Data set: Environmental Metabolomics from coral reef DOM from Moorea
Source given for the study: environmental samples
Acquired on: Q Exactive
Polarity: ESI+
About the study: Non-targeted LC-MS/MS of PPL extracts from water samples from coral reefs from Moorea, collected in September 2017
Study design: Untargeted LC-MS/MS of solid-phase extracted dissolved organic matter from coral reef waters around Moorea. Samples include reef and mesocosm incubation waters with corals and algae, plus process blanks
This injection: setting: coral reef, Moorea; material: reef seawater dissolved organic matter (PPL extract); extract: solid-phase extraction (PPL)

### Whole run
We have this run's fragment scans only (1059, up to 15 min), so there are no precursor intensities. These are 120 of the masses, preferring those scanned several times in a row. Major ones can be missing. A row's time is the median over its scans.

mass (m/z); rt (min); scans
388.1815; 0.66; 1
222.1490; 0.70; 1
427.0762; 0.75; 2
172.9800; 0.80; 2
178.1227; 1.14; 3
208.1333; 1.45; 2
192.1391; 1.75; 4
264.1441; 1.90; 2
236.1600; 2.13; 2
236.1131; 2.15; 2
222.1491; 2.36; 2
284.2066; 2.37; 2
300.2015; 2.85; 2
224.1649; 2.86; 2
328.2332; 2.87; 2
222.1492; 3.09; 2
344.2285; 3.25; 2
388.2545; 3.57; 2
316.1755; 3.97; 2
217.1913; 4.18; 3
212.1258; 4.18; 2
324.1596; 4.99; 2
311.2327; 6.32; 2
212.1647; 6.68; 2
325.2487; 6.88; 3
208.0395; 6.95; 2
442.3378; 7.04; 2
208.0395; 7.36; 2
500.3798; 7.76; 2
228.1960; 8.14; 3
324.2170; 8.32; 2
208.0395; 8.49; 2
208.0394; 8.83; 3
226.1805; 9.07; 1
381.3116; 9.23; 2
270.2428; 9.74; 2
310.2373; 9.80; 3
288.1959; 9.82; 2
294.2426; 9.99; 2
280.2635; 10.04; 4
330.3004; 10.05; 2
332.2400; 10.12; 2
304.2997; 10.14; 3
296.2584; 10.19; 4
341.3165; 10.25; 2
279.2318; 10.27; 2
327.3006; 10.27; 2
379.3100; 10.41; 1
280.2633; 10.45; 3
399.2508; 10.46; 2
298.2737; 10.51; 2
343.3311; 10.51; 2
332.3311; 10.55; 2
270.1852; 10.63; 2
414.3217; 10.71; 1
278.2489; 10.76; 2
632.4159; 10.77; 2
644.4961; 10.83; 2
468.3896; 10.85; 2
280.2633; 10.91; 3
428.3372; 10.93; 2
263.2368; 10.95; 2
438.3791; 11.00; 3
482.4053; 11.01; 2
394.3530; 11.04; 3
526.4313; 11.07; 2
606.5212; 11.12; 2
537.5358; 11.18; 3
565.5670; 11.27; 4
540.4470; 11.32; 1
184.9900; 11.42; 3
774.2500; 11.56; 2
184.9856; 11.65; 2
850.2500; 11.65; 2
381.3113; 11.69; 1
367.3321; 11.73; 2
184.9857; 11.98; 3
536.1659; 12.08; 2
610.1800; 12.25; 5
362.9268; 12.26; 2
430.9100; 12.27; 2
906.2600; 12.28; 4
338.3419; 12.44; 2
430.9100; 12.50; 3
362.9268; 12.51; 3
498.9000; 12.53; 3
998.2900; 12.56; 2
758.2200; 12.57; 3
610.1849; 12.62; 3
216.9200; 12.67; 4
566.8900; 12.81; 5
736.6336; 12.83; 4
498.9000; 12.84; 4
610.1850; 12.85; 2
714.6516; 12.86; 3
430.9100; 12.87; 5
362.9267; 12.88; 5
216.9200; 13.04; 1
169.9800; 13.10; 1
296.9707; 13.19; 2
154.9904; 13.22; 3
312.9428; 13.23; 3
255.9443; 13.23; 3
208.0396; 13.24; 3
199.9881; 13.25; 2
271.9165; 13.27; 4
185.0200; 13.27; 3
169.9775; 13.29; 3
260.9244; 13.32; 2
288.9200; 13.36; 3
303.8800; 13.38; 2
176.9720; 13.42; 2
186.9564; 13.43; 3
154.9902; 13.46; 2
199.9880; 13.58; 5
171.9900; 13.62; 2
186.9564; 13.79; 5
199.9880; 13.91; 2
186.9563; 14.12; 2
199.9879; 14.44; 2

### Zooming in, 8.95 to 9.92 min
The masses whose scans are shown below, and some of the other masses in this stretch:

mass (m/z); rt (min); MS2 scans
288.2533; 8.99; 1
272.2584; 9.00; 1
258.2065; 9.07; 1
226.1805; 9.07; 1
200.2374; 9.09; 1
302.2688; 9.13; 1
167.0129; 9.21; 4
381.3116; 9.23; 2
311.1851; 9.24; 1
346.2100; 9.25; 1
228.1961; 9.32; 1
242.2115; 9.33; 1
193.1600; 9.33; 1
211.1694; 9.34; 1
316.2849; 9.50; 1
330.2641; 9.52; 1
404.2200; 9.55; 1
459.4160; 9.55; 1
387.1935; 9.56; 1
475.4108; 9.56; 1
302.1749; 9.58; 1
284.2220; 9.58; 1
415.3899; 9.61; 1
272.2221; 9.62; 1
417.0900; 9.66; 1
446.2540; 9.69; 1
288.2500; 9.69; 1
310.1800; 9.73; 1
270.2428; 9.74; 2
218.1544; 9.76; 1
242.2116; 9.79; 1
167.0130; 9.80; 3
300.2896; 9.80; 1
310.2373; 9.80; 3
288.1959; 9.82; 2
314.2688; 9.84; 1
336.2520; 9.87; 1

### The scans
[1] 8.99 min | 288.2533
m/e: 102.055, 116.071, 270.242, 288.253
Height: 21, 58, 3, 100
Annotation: [M+H]+ of C16H33NO3; a weak lead is 2-(dodecylamino)-3-hydroxybutanoic acid, CCCCCCCCCCCCNC(C(=O)O)C(C)O or something close to it. Confidence 0.59.
Assigned peaks:
- m/z 102.055 C4H8NO2+
- m/z 116.071 C5H10NO2+
- m/z 270.242 C16H32NO2+ loss of H2O
- m/z 288.253 precursor

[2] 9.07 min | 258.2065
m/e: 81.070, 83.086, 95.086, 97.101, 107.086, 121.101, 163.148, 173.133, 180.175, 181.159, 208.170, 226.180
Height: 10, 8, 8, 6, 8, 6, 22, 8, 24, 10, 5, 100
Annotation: C14H28NO3+; most likely C14H27NO3 as [M+H]+. No structure assigned. Confidence 0.99. Likely class: Fatty Acyls.
Assigned peaks:
- m/z 81.070 C6H9+
- m/z 83.086 C6H11+
- m/z 95.086 C7H11+
- m/z 97.101 C7H13+
- m/z 107.086 C8H11+
- m/z 121.101 C9H13+
- m/z 163.148 C12H19+
- m/z 173.133 C13H17+
- m/z 180.175 C12H22N+ loss of C2H6O3
- m/z 181.159 C12H21O+ loss of C2H7NO2
- m/z 208.170 C13H22NO+
- m/z 226.180 C13H24NO2+ loss of CH4O
Candidates for C14H27NO3 [M+H]+, with the chance of each:
- COC(=O)CCCCCCCCCCCC(N)=O (in silico): 0.09
- 14-amino-14-oxotetradecanoic acid, NC(=O)CCCCCCCCCCCCC(=O)O (in silico): 0.03
- none of these: 0.88

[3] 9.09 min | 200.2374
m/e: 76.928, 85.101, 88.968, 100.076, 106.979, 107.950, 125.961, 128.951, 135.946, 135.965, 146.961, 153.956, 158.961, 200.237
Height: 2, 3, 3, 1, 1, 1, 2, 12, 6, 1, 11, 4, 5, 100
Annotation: The ion is C13H30N+. This scan alone may not settle the call.

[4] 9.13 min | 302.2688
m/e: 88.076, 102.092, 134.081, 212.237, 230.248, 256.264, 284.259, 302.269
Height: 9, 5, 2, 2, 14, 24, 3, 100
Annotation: C17H36NO3+; most likely C17H35NO3 as [M+H]+. No structure assigned. Confidence 0.76. Likely class: Carboxylic acids and derivatives.
Assigned peaks:
- m/z 88.076 C4H10NO+
- m/z 102.092 C5H12NO+
- m/z 134.081 C5H12NO3+
- m/z 212.237 C14H30N+ loss of C3H6O3
- m/z 230.248 C14H32NO+ loss of C3H4O2
- m/z 256.264 C16H34NO+ loss of CH2O2
- m/z 284.259 C17H34NO2+ loss of H2O
- m/z 302.269 precursor
Candidates for C17H35NO3 [M+H]+, with the chance of each:
- 2-[dodecyl(2-hydroxyethyl)amino]propanoic acid, CCCCCCCCCCCCN(CCO)C(C)C(=O)O: 0.28
- none of these: 0.72

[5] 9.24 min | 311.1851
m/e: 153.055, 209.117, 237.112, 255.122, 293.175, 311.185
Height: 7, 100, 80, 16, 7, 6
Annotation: C17H27O5+; most likely C17H26O5 as [M+H]+. No structure assigned. Confidence 0.83.
Assigned peaks:
- m/z 153.055 C8H9O3+
- m/z 209.117 C12H17O3+
- m/z 237.112 C13H17O4+ loss of C4H10O
- m/z 255.122 C13H19O5+ loss of C4H8
- m/z 293.175 C17H25O4+ loss of H2O
- m/z 311.185 precursor

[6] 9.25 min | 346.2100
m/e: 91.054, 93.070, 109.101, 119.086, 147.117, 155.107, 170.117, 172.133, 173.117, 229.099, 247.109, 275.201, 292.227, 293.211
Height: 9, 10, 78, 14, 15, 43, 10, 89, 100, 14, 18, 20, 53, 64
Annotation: Small ions: 173.117 C9H17O3+, 172.133 C9H18NO2+, 155.107 C9H15O2+, 147.117 C11H15+, 119.086 C9H11+, 109.101 C8H13+, 93.070 C7H9+, 91.054 C7H7+. No formula scored well. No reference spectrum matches.

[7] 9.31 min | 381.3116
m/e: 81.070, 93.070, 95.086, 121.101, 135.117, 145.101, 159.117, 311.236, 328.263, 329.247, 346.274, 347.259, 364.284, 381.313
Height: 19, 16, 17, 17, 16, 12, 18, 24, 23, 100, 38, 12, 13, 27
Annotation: Tentative composition C22H41N2O3+. This scan alone may not settle the call. Confidence 0.76.
Assigned peaks:
- m/z 81.070 C6H9+
- m/z 93.070 C7H9+
- m/z 95.086 C7H11+
- m/z 121.101 C9H13+
- m/z 135.117 C10H15+
- m/z 145.101 C11H13+
- m/z 159.117 C12H15+
- m/z 328.263 C22H34NO+ loss of 2 H2O + NH3
- m/z 346.274 C22H36NO2+ loss of H2O + NH3
- m/z 364.284 C22H38NO3+ loss of NH3
- m/z 381.313 precursor

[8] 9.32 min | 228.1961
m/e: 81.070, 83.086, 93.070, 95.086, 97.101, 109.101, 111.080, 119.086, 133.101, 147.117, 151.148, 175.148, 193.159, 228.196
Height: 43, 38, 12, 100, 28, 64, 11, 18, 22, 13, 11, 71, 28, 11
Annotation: The ion is C13H26NO2+. Confidence 1.00. Likely class: Fatty Acyls.
Assigned peaks:
- m/z 81.070 C6H9+
- m/z 83.086 C6H11+
- m/z 93.070 C7H9+
- m/z 95.086 C7H11+
- m/z 97.101 C7H13+
- m/z 109.101 C8H13+
- m/z 111.080 C7H11O+
- m/z 119.086 C9H11+
- m/z 133.101 C10H13+
- m/z 147.117 C11H15+
- m/z 151.148 C11H19+ loss of C2H7NO2
- m/z 175.148 C13H19+ loss of 2 H2O + NH3
- m/z 193.159 C13H21O+ loss of H2O + NH3
- m/z 228.196 precursor

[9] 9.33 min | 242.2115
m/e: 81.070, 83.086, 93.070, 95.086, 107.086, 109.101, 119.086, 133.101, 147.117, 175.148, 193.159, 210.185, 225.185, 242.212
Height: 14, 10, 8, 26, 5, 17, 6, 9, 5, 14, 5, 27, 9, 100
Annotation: The ion is C14H28NO2+. Confidence 1.00.
Assigned peaks:
- m/z 81.070 C6H9+
- m/z 83.086 C6H11+
- m/z 93.070 C7H9+
- m/z 95.086 C7H11+
- m/z 107.086 C8H11+
- m/z 109.101 C8H13+
- m/z 119.086 C9H11+
- m/z 133.101 C10H13+
- m/z 147.117 C11H15+
- m/z 175.148 C13H19+
- m/z 193.159 C13H21O+
- m/z 210.185 C13H24NO+ loss of CH4O
- m/z 225.185 C14H25O2+ loss of NH3
- m/z 242.212 precursor

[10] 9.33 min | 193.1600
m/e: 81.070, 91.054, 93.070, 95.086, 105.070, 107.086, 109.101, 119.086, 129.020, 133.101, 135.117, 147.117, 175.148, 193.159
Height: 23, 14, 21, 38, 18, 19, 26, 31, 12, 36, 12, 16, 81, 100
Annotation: The ion is C13H21O+. Confidence 0.92.
Assigned peaks:
- m/z 81.070 C6H9+
- m/z 91.054 C7H7+
- m/z 93.070 C7H9+
- m/z 95.086 C7H11+ loss of C6H10O
- m/z 105.070 C8H9+ loss of C5H12O
- m/z 107.086 C8H11+ loss of C5H10O
- m/z 109.101 C8H13+ loss of C5H8O
- m/z 119.086 C9H11+ loss of C4H10O
- m/z 133.101 C10H13+ loss of C3H8O
- m/z 135.117 C10H15+ loss of C3H6O
- m/z 147.117 C11H15+ loss of C2H6O
- m/z 175.148 C13H19+ loss of H2O
- m/z 193.159 precursor

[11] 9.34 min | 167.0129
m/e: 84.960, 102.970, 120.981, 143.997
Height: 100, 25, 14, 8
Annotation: Likely inorganic or metal-containing ion. Confidence 0.80.

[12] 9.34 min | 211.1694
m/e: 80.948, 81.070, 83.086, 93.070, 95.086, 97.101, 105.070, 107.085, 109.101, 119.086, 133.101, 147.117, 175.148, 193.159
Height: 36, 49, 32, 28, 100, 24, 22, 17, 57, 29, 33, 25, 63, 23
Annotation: The ion is C13H23O2+. Confidence 1.00.
Assigned peaks:
- m/z 81.070 C6H9+
- m/z 83.086 C6H11+
- m/z 93.070 C7H9+
- m/z 95.086 C7H11+
- m/z 97.101 C7H13+
- m/z 105.070 C8H9+
- m/z 107.085 C8H11+
- m/z 109.101 C8H13+
- m/z 133.101 C10H13+
- m/z 147.117 C11H15+
- m/z 175.148 C13H19+ loss of 2 H2O
- m/z 193.159 C13H21O+ loss of H2O

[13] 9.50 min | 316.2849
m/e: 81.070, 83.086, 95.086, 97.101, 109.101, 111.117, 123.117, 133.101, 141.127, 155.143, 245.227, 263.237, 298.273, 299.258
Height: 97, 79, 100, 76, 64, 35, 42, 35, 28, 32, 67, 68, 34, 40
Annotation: The ion is C18H38NO3+. Confidence 1.00.
Assigned peaks:
- m/z 81.070 C6H9+
- m/z 83.086 C6H11+
- m/z 95.086 C7H11+
- m/z 97.101 C7H13+
- m/z 109.101 C8H13+
- m/z 111.117 C8H15+
- m/z 123.117 C9H15+
- m/z 133.101 C10H13+
- m/z 141.127 C9H17O+
- m/z 155.143 C10H19O+
- m/z 245.227 C18H29+
- m/z 263.237 C18H31O+ loss of 2 H2O + NH3
- m/z 298.273 C18H36NO2+ loss of H2O
- m/z 299.258 C18H35O3+ loss of NH3

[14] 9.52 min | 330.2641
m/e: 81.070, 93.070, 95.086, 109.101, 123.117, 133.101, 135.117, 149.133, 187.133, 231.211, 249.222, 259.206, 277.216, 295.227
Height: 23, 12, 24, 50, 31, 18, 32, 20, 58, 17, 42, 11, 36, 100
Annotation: C18H36NO4+; most likely C18H32O4 as [M+NH4]+. No structure assigned. Confidence 0.98.
Assigned peaks:
- m/z 81.070 C6H9+
- m/z 93.070 C7H9+
- m/z 95.086 C7H11+
- m/z 109.101 C8H13+
- m/z 123.117 C9H15+
- m/z 133.101 C10H13+
- m/z 135.117 C10H15+
- m/z 149.133 C11H17+
- m/z 187.133 C10H19O3+
- m/z 231.211 C17H27+
- m/z 249.222 C17H29O+
- m/z 259.206 C18H27O+
- m/z 277.216 C18H29O2+ loss of 2 H2O + NH3
- m/z 295.227 C18H31O3+ loss of H2O + NH3

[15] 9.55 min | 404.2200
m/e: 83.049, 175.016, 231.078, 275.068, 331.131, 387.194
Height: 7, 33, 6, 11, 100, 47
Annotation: Likely metal adduct ion. Confidence 0.57.

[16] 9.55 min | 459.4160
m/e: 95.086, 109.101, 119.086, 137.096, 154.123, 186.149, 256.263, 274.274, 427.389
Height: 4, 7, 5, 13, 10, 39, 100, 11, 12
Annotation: Tentative composition C26H55N2O4+. Confidence 0.83.
Assigned peaks:
- m/z 95.086 C7H11+
- m/z 109.101 C8H13+
- m/z 119.086 C9H11+
- m/z 137.096 C9H13O+
- m/z 154.123 C9H16NO+
- m/z 186.149 C10H20NO2+
- m/z 256.263 C16H34NO+
- m/z 274.274 C16H36NO2+
- m/z 427.389 C25H51N2O3+ loss of CH4O

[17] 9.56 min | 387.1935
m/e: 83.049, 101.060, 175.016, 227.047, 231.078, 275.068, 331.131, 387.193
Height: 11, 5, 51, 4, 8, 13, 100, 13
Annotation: Tentative composition C21H32KO4+. This scan alone may not settle the call. Confidence 0.80.
Assigned peaks:
- m/z 83.049 C5H7O+
- m/z 101.060 C5H9O2+
- m/z 175.016 C8H8KO2+
- m/z 227.047 C12H12KO2+
- m/z 231.078 C12H16KO2+
- m/z 275.068 C13H16KO4+
- m/z 331.131 C17H24KO4+ loss of C4H8
- m/z 387.193 precursor

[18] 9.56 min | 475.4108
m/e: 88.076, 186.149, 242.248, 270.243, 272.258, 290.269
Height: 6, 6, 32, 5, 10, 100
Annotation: Tentative formulas, best first: C26H55N2O5+ 0.90. Under C26H55N2O5+: assigned product ions: 290.269 C16H36NO3+, 272.258 C16H34NO2+, 270.243 C16H32NO2+, 242.248 C15H32NO+, 186.149 C10H20NO2+, 88.076 C4H10NO+. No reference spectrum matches.

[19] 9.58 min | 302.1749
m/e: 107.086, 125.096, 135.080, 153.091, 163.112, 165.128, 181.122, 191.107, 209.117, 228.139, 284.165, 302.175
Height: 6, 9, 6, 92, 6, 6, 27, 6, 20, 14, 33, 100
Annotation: The ion is C18H24NO3+. Confidence 0.99.
Assigned peaks:
- m/z 107.086 C8H11+
- m/z 125.096 C8H13O+
- m/z 135.080 C9H11O+
- m/z 153.091 C9H13O2+
- m/z 163.112 C11H15O+
- m/z 165.128 C11H17O+
- m/z 181.122 C11H17O2+
- m/z 191.107 C12H15O2+
- m/z 209.117 C12H17O3+ loss of C6H7N
- m/z 228.139 C15H18NO+ loss of C3H6O2
- m/z 284.165 C18H22NO2+ loss of H2O
- m/z 302.175 precursor

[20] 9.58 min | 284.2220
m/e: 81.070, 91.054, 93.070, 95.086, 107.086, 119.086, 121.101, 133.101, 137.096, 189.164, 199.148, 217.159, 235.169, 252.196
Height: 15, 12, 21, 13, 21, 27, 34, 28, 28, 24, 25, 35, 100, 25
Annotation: The ion is C16H30NO3+. Confidence 1.00.
Assigned peaks:
- m/z 81.070 C6H9+
- m/z 91.054 C7H7+
- m/z 93.070 C7H9+
- m/z 95.086 C7H11+
- m/z 107.086 C8H11+
- m/z 119.086 C9H11+
- m/z 121.101 C9H13+
- m/z 133.101 C10H13+
- m/z 137.096 C9H13O+
- m/z 189.164 C14H21+
- m/z 199.148 C15H19+
- m/z 217.159 C15H21O+
- m/z 235.169 C15H23O2+
- m/z 252.196 C15H26NO2+ loss of CH4O

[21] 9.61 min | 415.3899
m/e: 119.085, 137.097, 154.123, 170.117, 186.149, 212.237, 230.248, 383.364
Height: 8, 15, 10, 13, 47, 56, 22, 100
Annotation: Mass differences fit CH4O to 383.364. Tentative formulas, best first: C24H51N2O3+ 0.87. If right, neutral C24H50N2O3, [M+H]+. Under C24H51N2O3+: peaks explained: 383.364 C23H47N2O2+, 230.248 C14H32NO+, 212.237 C14H30N+, 186.149 C10H20NO2+, 170.117 C9H16NO2+, 154.123 C9H16NO+, 137.097 C9H13O+, 119.085 C9H11+. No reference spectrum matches.

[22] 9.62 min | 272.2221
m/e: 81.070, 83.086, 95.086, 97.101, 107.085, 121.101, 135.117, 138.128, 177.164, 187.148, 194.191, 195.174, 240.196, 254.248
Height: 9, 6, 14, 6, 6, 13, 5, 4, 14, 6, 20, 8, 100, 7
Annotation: The ion is C15H30NO3+. Confidence 1.00.
Assigned peaks:
- m/z 81.070 C6H9+
- m/z 83.086 C6H11+
- m/z 95.086 C7H11+
- m/z 97.101 C7H13+
- m/z 107.085 C8H11+
- m/z 121.101 C9H13+
- m/z 135.117 C10H15+
- m/z 138.128 C9H16N+
- m/z 177.164 C13H21+
- m/z 187.148 C14H19+
- m/z 194.191 C13H24N+ loss of C2H6O3
- m/z 195.174 C13H23O+ loss of C2H7NO2
- m/z 240.196 C14H26NO2+ loss of CH4O

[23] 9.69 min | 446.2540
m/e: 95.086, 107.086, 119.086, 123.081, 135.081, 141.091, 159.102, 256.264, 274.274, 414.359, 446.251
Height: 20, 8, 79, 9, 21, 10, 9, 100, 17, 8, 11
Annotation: C25H36NO6+; most likely C25H32O6 as [M+NH4]+. No structure assigned. This scan alone may not settle the call. Confidence 0.83.
Assigned peaks:
- m/z 95.086 C7H11+
- m/z 107.086 C8H11+
- m/z 119.086 C9H11+
- m/z 123.081 C8H11O+
- m/z 135.081 C9H11O+
- m/z 141.091 C8H13O2+
- m/z 159.102 C8H15O3+
- m/z 446.251 precursor
Candidates for C25H32O6 [M+NH4]+, with the chance of each:
- Cc1ccc(C2OC(C(O)CO)C3OC(c4ccc(C)c(C)c4)OC(C)C3O2)cc1C: 0.12
- Cc1ccc(C2OC3COC(c4ccc(C(C)C)cc4)OC3C(C(O)CO)O2)cc1C: 0.08
- Cc1ccc(C2OCC3OC(c4ccc(C(C)C)cc4)OC(C(O)CO)C3O2)cc1C: 0.05
- none of these: 0.75

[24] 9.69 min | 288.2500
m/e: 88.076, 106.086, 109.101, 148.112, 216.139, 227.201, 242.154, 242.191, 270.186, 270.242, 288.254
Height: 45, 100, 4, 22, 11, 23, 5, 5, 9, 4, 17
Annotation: Small ions: 88.076 C4H10NO+. No formula scored well. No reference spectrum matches.

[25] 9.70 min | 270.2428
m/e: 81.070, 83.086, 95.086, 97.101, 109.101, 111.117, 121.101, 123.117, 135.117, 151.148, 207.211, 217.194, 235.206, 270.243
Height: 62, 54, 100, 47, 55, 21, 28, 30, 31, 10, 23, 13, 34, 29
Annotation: The ion is C16H32NO2+. Confidence 0.99.
Assigned peaks:
- m/z 81.070 C6H9+
- m/z 83.086 C6H11+
- m/z 95.086 C7H11+
- m/z 97.101 C7H13+
- m/z 109.101 C8H13+
- m/z 111.117 C8H15+
- m/z 121.101 C9H13+
- m/z 123.117 C9H15+
- m/z 135.117 C10H15+
- m/z 151.148 C11H19+
- m/z 207.211 C15H27+ loss of CH5NO2
- m/z 217.194 C16H25+ loss of 2 H2O + NH3
- m/z 235.206 C16H27O+ loss of H2O + NH3
- m/z 270.243 precursor

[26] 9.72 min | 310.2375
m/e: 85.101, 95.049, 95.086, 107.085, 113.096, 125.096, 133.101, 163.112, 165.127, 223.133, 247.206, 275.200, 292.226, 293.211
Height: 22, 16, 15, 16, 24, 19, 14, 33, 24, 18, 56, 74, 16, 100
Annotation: The ion is C18H32NO3+. Confidence 0.99.
Assigned peaks:
- m/z 85.101 C6H13+
- m/z 95.049 C6H7O+
- m/z 95.086 C7H11+
- m/z 107.085 C8H11+
- m/z 113.096 C7H13O+
- m/z 125.096 C8H13O+
- m/z 133.101 C10H13+
- m/z 163.112 C11H15O+
- m/z 165.127 C11H17O+
- m/z 223.133 C13H19O3+ loss of C5H13N
- m/z 247.206 C17H27O+ loss of CH5NO2
- m/z 275.200 C18H27O2+ loss of H2O + NH3
- m/z 292.226 C18H30NO2+ loss of H2O
- m/z 293.211 C18H29O3+ loss of NH3

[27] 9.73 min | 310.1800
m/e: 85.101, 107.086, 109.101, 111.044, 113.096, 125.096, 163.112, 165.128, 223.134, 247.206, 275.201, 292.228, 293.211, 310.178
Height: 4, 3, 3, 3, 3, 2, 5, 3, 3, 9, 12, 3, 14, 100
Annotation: Small ions: 165.128 C11H17O+, 163.112 C11H15O+, 125.096 C8H13O+, 113.096 C7H13O+, 111.044 C6H7O2+, 109.101 C8H13+, 107.086 C8H11+, 85.101 C6H13+. No formula scored well. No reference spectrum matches.

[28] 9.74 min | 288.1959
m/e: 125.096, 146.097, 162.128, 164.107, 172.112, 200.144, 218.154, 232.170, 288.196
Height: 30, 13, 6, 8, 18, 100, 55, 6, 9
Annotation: The ion is C18H26NO2+. Confidence 0.99.
Assigned peaks:
- m/z 125.096 C8H13O+
- m/z 146.097 C10H12N+
- m/z 162.128 C11H16N+
- m/z 164.107 C10H14NO+
- m/z 172.112 C12H14N+
- m/z 200.144 C14H18N+ loss of C4H8O2
- m/z 218.154 C14H20NO+ loss of C4H6O
- m/z 232.170 C15H22NO+ loss of C3H4O
- m/z 288.196 precursor

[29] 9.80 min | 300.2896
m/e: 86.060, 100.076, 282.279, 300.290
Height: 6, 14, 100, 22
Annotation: Tentatively the lipid SPB 18:1;O2 (C18H37NO2, [M+H]+). Confidence 0.59.
Assigned peaks:
- m/z 86.060 C4H8NO+
- m/z 100.076 C5H10NO+
- m/z 282.279 C18H36NO+ loss of H2O
- m/z 300.290 precursor

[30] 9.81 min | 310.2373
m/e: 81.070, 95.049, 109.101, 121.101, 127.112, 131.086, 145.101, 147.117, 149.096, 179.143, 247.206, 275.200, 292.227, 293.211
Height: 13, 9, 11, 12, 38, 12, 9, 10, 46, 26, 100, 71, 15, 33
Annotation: The ion is C18H32NO3+. Confidence 1.00.
Assigned peaks:
- m/z 81.070 C6H9+
- m/z 95.049 C6H7O+
- m/z 109.101 C8H13+
- m/z 121.101 C9H13+
- m/z 127.112 C8H15O+
- m/z 131.086 C10H11+
- m/z 145.101 C11H13+
- m/z 147.117 C11H15+
- m/z 149.096 C10H13O+
- m/z 179.143 C12H19O+
- m/z 247.206 C17H27O+ loss of CH5NO2
- m/z 275.200 C18H27O2+ loss of H2O + NH3
- m/z 292.227 C18H30NO2+ loss of H2O
- m/z 293.211 C18H29O3+ loss of NH3

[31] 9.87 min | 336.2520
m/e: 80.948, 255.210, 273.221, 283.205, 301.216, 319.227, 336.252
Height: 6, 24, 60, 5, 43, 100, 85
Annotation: [M+NH4]+ of C20H30O3; best candidate, uncertain: Isosteviol, CC12CCC3C(CCC4C(C)(C(=O)O)CCCC34C)(CC1=O)C2. Confidence 0.61.
Assigned peaks:
- m/z 255.210 C19H27+
- m/z 273.221 C19H29O+ loss of CH5NO2
- m/z 283.205 C20H27O+ loss of 2 H2O + NH3
- m/z 301.216 C20H29O2+ loss of H2O + NH3
- m/z 319.227 C20H31O3+ loss of NH3
- m/z 336.252 precursor
Candidates for C20H30O3 [M+NH4]+, with the chance of each:
- Isosteviol, CC12CCC3C(CCC4C(C)(C(=O)O)CCCC34C)(CC1=O)C2: 0.61
- none of these: 0.39

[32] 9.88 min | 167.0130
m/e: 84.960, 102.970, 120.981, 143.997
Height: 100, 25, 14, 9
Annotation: Likely inorganic or metal-containing ion. Confidence 0.80.

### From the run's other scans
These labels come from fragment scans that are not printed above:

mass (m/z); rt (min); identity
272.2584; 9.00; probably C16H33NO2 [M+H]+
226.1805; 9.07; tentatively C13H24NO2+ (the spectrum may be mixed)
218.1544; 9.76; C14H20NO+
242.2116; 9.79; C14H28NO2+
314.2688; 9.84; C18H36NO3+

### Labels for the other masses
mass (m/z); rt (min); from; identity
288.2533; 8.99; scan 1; tentatively 2-(dodecylamino)-3-hydroxybutanoic acid or an isomer, C16H33NO3 [M+H]+
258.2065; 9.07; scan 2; probably C14H27NO3 [M+H]+
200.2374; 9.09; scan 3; probably C13H30N+
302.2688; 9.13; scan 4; probably C17H35NO3 [M+H]+
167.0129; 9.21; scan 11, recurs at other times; probably an inorganic or metal-containing ion (perhaps background, or a peak's tail)
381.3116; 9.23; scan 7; tentatively C22H41N2O3+
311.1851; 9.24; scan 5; probably C17H26O5 [M+H]+
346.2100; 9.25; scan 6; unknown
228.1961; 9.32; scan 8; C13H26NO2+
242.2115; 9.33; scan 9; C14H28NO2+
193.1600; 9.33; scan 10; C13H21O+
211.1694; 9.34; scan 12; C13H23O2+
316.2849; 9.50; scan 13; C18H38NO3+
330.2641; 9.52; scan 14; probably C18H32O4 [M+NH4]+
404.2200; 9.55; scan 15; probably a metal adduct ion
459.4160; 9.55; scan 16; tentatively C26H55N2O4+
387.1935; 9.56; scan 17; tentatively C21H32KO4+
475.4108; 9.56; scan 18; unknown
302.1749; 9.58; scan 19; C18H24NO3+
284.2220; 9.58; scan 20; C16H30NO3+
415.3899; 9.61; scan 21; unknown
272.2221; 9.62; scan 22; C15H30NO3+
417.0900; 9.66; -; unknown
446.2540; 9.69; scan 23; probably C25H32O6 [M+NH4]+
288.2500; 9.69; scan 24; unknown
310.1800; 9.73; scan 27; unknown
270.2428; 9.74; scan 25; C16H32NO2+
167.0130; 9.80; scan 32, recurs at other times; probably an inorganic or metal-containing ion (perhaps background, or a peak's tail)
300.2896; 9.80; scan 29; tentatively SPB 18:1;O2, C18H37NO2 [M+H]+
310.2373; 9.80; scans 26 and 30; C18H32NO3+
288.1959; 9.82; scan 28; C18H26NO2+
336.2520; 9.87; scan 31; tentatively Isosteviol, C20H30O3 [M+NH4]+